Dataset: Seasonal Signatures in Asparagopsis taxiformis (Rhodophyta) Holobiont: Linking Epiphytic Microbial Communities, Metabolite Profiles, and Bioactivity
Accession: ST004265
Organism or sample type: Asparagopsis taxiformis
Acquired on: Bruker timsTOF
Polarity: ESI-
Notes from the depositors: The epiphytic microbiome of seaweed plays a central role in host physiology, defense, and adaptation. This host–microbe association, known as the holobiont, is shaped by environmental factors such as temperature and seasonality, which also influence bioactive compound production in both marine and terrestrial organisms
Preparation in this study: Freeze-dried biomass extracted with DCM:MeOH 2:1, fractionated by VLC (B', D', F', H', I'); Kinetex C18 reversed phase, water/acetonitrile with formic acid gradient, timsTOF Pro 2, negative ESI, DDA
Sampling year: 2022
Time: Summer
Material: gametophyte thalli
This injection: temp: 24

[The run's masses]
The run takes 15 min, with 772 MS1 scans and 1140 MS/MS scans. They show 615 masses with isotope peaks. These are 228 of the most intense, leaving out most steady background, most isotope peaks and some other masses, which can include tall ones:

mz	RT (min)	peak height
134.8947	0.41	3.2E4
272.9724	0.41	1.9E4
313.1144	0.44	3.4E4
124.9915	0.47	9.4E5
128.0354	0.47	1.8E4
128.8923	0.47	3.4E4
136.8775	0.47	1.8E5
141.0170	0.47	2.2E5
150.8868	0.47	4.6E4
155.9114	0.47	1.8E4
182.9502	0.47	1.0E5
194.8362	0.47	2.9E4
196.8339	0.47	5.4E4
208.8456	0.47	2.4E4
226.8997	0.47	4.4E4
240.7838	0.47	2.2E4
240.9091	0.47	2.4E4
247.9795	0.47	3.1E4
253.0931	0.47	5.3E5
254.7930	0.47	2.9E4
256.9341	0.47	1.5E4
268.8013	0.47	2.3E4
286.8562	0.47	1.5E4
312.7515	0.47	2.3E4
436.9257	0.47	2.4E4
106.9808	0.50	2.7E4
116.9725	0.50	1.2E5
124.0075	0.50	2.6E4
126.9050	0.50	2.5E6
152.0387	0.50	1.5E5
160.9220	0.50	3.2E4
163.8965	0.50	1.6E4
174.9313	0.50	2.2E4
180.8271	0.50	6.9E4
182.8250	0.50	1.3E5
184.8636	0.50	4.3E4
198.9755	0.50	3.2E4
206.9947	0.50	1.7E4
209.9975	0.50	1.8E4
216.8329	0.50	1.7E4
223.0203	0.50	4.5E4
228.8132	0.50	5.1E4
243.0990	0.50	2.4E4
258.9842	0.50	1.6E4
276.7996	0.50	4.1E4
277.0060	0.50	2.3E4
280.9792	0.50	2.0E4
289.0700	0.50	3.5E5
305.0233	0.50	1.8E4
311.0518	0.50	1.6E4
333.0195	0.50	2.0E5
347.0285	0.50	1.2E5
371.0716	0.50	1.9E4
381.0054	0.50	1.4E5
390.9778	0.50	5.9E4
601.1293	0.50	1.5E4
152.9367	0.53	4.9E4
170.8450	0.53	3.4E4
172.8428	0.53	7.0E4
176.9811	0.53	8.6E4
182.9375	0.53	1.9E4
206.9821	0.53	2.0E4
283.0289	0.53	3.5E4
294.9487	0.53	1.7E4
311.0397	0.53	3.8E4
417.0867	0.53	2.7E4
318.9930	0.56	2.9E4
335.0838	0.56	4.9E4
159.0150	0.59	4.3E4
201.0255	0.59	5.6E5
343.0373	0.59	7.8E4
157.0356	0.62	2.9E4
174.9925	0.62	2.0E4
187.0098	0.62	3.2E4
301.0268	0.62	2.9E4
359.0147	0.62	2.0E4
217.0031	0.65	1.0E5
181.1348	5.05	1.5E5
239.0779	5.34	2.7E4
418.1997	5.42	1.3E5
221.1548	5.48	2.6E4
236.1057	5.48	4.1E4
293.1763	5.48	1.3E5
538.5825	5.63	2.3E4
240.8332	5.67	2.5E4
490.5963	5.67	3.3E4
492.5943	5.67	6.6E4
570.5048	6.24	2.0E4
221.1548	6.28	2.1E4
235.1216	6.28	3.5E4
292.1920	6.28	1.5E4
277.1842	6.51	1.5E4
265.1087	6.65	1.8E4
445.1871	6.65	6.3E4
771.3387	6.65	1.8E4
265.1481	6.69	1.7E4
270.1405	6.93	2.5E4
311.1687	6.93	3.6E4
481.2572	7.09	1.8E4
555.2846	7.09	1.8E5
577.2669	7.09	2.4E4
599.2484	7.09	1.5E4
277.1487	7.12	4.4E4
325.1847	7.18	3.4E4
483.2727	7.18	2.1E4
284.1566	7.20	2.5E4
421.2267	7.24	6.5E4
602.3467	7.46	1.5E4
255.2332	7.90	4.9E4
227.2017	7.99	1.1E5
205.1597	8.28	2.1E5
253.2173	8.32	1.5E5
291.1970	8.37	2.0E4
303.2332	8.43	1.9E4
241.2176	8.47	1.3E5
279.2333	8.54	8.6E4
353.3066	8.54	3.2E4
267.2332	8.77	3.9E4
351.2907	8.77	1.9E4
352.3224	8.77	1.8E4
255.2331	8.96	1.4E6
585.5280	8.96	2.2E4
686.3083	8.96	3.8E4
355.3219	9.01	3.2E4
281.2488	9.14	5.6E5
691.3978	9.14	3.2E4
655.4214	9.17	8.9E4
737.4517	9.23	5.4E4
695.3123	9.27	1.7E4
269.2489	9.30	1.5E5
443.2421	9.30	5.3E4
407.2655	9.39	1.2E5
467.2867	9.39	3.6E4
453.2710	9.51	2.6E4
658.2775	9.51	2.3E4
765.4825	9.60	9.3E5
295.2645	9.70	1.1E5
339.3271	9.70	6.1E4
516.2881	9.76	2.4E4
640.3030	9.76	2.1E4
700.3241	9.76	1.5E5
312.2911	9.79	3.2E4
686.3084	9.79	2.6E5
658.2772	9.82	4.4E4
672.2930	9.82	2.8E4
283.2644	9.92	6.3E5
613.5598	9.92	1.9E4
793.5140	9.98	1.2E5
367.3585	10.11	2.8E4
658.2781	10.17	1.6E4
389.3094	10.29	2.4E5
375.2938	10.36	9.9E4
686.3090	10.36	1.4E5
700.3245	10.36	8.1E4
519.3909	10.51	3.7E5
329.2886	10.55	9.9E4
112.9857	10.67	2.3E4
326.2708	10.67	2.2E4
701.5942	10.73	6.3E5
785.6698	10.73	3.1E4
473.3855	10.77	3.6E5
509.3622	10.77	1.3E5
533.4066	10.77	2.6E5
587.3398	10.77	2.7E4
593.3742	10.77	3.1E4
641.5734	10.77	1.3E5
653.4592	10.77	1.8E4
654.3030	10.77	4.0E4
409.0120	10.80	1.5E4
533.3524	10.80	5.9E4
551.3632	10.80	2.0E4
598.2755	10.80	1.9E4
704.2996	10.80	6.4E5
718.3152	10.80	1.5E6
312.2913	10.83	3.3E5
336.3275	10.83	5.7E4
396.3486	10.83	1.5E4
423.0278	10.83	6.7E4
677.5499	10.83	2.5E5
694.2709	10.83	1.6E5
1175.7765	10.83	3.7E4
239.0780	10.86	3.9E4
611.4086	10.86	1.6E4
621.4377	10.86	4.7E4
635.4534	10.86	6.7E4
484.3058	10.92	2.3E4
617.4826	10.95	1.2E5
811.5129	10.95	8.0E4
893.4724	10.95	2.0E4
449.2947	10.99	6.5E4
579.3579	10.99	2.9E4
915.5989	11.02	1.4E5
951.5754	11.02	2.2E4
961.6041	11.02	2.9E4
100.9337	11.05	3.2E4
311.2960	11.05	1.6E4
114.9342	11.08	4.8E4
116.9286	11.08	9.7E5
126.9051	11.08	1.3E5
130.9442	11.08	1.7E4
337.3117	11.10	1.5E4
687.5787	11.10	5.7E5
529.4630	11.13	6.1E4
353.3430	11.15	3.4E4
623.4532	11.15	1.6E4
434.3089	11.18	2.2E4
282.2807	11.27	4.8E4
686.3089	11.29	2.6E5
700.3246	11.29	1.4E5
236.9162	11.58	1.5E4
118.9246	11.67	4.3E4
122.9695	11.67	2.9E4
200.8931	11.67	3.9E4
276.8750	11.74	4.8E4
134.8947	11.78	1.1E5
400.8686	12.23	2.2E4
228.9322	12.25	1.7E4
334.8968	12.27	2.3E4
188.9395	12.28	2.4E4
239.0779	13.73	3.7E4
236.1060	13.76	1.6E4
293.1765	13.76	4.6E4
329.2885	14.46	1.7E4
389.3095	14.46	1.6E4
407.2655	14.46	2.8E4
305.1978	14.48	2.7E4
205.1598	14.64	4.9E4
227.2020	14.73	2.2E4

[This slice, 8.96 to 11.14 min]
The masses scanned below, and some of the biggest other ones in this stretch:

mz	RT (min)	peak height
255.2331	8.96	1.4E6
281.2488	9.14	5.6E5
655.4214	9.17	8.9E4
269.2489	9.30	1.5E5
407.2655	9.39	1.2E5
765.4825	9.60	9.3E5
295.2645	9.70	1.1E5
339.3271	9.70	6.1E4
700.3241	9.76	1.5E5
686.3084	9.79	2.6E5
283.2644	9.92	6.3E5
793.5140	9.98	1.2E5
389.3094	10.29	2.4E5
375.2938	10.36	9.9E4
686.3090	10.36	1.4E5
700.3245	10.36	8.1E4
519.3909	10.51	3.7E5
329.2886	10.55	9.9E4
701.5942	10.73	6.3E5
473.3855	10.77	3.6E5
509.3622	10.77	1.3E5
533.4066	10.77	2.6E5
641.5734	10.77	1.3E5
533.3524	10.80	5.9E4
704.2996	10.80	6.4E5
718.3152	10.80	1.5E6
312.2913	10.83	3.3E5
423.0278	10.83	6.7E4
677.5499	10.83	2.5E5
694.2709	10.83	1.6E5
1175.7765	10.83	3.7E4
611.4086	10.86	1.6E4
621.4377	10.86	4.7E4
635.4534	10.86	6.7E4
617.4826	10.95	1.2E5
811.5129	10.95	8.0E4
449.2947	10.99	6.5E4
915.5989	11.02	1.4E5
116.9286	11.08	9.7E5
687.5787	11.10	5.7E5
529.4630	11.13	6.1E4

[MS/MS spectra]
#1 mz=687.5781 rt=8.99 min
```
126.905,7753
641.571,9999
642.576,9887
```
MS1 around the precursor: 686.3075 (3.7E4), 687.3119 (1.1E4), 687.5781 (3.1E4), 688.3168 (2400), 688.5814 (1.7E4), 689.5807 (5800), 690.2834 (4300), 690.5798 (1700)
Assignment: Tentative composition C40H79O8-. A better scan would help confirm this.

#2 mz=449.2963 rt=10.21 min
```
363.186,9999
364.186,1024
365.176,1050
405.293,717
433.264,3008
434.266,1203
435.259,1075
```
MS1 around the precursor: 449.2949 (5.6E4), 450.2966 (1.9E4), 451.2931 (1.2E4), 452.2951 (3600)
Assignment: Formula candidates: C24H41N4O2S-, score 0.23.

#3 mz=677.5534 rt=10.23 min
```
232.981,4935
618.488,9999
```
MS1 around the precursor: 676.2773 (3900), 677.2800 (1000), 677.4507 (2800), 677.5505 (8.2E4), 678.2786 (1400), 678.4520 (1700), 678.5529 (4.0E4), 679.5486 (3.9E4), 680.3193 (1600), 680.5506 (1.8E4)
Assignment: Likely inorganic or metal-containing ion. A better scan would help confirm this.

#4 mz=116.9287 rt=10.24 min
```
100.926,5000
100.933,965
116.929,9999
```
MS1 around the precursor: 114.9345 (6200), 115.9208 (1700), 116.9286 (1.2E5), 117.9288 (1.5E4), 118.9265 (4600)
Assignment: Likely inorganic or metal-containing ion. A better scan would help confirm this.

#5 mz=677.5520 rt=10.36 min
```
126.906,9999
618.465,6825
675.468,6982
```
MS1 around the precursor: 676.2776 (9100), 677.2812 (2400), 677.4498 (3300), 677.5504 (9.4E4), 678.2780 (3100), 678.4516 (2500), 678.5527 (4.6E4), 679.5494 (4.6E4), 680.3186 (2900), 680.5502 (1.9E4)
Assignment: Likely inorganic or metal-containing ion. A better scan would help confirm this.

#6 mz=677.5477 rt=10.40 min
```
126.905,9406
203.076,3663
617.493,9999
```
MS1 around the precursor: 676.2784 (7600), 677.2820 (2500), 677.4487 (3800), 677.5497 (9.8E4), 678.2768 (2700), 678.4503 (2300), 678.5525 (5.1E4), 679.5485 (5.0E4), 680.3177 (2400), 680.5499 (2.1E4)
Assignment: Likely inorganic or metal-containing ion.

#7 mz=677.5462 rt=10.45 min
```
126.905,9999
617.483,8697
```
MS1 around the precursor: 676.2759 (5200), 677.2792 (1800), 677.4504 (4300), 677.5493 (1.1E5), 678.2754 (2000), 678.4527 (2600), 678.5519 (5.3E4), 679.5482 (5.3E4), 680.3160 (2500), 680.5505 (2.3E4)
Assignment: Likely inorganic or metal-containing ion. A better scan would help confirm this.

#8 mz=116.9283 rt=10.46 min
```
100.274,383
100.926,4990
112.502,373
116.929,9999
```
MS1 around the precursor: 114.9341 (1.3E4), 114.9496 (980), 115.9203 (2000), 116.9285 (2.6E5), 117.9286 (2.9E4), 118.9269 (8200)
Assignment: Likely inorganic or metal-containing ion. A better scan would help confirm this.

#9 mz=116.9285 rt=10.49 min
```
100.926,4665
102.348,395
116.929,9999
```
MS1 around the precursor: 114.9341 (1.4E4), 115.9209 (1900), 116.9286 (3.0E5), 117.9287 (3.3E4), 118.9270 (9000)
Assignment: Likely inorganic or metal-containing ion. A better scan would help confirm this.

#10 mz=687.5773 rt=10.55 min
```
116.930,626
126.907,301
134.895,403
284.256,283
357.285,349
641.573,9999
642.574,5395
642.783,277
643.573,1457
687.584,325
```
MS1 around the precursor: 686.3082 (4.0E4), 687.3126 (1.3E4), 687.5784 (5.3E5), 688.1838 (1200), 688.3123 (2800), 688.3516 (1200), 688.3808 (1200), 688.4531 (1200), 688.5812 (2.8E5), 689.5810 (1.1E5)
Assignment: Likely inorganic or metal-containing ion.

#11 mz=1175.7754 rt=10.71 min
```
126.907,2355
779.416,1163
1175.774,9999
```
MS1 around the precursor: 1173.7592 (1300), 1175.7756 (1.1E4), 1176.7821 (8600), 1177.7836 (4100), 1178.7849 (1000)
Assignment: Tentative composition C66H112O15P-. A better scan would help confirm this.

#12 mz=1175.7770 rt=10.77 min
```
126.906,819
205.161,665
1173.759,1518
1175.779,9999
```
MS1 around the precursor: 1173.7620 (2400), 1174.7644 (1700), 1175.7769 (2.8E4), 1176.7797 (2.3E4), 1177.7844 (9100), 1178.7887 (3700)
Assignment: The ion is C73H107O12-. A better scan would help confirm this.

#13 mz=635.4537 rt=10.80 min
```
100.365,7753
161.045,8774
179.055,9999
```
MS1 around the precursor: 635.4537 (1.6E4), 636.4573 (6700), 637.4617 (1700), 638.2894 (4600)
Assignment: The ion is C37H63O8-. A better scan would help confirm this.

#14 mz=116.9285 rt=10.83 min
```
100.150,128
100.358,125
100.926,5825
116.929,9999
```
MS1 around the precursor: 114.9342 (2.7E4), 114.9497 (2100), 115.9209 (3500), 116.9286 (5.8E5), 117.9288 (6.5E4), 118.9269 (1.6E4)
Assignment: Likely inorganic or metal-containing ion. A better scan would help confirm this.

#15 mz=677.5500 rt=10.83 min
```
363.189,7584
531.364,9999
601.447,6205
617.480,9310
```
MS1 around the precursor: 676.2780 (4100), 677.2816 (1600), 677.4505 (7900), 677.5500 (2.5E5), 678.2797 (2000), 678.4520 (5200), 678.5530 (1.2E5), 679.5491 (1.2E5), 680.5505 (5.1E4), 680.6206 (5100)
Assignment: Likely inorganic or metal-containing ion. A better scan would help confirm this.

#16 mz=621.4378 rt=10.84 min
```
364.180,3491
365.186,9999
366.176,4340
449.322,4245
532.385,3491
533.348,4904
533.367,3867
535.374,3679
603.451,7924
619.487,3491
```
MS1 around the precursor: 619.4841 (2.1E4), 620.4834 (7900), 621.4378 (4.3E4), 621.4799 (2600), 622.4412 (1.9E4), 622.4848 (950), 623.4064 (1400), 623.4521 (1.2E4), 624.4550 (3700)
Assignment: Comes out with scan 13, and the two masses fit one molecule, C35H60O6, as [M+CH3COO]- there and [M+HCOO]- here. The ion is then C36H61O8-.

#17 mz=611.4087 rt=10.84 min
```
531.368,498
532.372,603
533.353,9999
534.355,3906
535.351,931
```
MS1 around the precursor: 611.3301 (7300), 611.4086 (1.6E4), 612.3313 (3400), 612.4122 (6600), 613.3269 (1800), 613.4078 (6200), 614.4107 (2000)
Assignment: Elutes with scan 13, and the two masses fit one molecule, C35H60O6, as [M+CH3COO]- there and [M+Cl]- here. That would make the ion C35H60ClO6-.

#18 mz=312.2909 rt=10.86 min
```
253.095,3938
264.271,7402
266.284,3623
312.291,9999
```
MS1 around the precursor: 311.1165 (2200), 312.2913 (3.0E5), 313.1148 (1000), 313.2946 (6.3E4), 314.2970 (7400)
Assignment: Tentative composition C19H38NO2-.

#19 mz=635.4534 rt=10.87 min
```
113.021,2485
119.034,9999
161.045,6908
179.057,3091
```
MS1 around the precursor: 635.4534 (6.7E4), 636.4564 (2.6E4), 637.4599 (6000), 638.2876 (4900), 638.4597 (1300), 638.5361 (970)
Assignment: [M+CH3COO]- of C35H60O6: Daucosterol, CCC(CCC(C)C1CCC2C3CC=C4CC(OC5OC(CO)C(O)C(O)C5O)CCC4(C)C3CCC12C)C(C)C, or an isomer much like it. Class: Steroids and steroid derivatives.
Fragment ions: 119.034 C4H7O4-; 161.045 C6H9O5-; 179.057 C6H11O6-
Ranked candidates for C35H60O6 [M+CH3COO]-: Daucosterol, CCC(CCC(C)C1CCC2C3CC=C4CC(OC5OC(CO)C(O)C(O)C5O)CCC4(C)C3CCC12C)C(C)C 43%; CCC(CCC(C)C1CCC2C3CC=C4CC(OC5OC(CO)C(O)C(O)C5O)CCC4(C)C3CC(C)C12)C(C)C 5%; CCC(CCC(C)C1CCC2C1CCC1C3(C)CCC(OC4OC(CO)C(O)C(O)C4O)CC3=CCC21C)C(C)C 4%; other 48%

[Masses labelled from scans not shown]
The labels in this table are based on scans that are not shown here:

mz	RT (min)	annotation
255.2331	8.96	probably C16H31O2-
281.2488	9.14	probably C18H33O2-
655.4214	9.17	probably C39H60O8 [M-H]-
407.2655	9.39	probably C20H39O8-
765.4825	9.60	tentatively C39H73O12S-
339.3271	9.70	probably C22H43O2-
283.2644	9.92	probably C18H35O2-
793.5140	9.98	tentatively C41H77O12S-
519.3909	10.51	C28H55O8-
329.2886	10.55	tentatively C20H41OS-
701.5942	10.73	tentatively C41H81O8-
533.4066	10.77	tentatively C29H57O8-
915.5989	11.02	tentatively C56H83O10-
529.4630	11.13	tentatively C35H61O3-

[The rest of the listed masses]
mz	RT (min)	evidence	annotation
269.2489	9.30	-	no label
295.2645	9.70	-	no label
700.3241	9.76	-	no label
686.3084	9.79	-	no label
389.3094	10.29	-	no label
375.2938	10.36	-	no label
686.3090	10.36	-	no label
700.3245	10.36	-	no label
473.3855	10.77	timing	probably [M-H]- of the molecule that gives 533.4066 (tentatively C27H54O6)
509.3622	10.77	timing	probably [M+Cl]- of the molecule that gives 533.4066 (tentatively C27H54O6)
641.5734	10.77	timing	probably [M-H]- of the molecule that gives 701.5942 (tentatively C39H78O6)
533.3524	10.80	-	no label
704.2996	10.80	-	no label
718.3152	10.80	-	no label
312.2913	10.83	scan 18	tentatively C19H38NO2-
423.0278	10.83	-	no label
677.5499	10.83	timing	probably [M+Cl]- of the molecule that gives 701.5942 (tentatively C39H78O6)
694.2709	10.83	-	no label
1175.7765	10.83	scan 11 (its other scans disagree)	tentatively C66H112O15P-
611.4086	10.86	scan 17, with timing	probably [M+Cl]- of the molecule that gives 635.4534 (Daucosterol or an isomer)
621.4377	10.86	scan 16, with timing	probably [M+HCOO]- of the molecule that gives 635.4534 (Daucosterol or an isomer)
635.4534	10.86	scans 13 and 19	Daucosterol or an isomer, C35H60O6 [M+CH3COO]-
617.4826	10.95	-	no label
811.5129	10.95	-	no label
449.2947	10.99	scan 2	no label
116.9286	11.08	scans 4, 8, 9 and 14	probably an inorganic or metal-containing ion
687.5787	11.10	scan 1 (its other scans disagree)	tentatively C40H79O8-

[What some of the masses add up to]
- At 10.73 min, 3 masses probably come from one molecule, C39H78O6: 701.5942 [M+CH3COO]-, 641.5734 [M-H]- and 677.5499 [M+Cl]-.
- At 10.77 min, 3 masses probably come from one molecule, C27H54O6: 533.4066 [M+CH3COO]-, 473.3855 [M-H]- and 509.3622 [M+Cl]-.
- At 10.86 min, 3 masses probably come from one molecule, Daucosterol or an isomer (C35H60O6): 635.4534 [M+CH3COO]-, 621.4377 [M+HCOO]- and 611.4086 [M+Cl]-.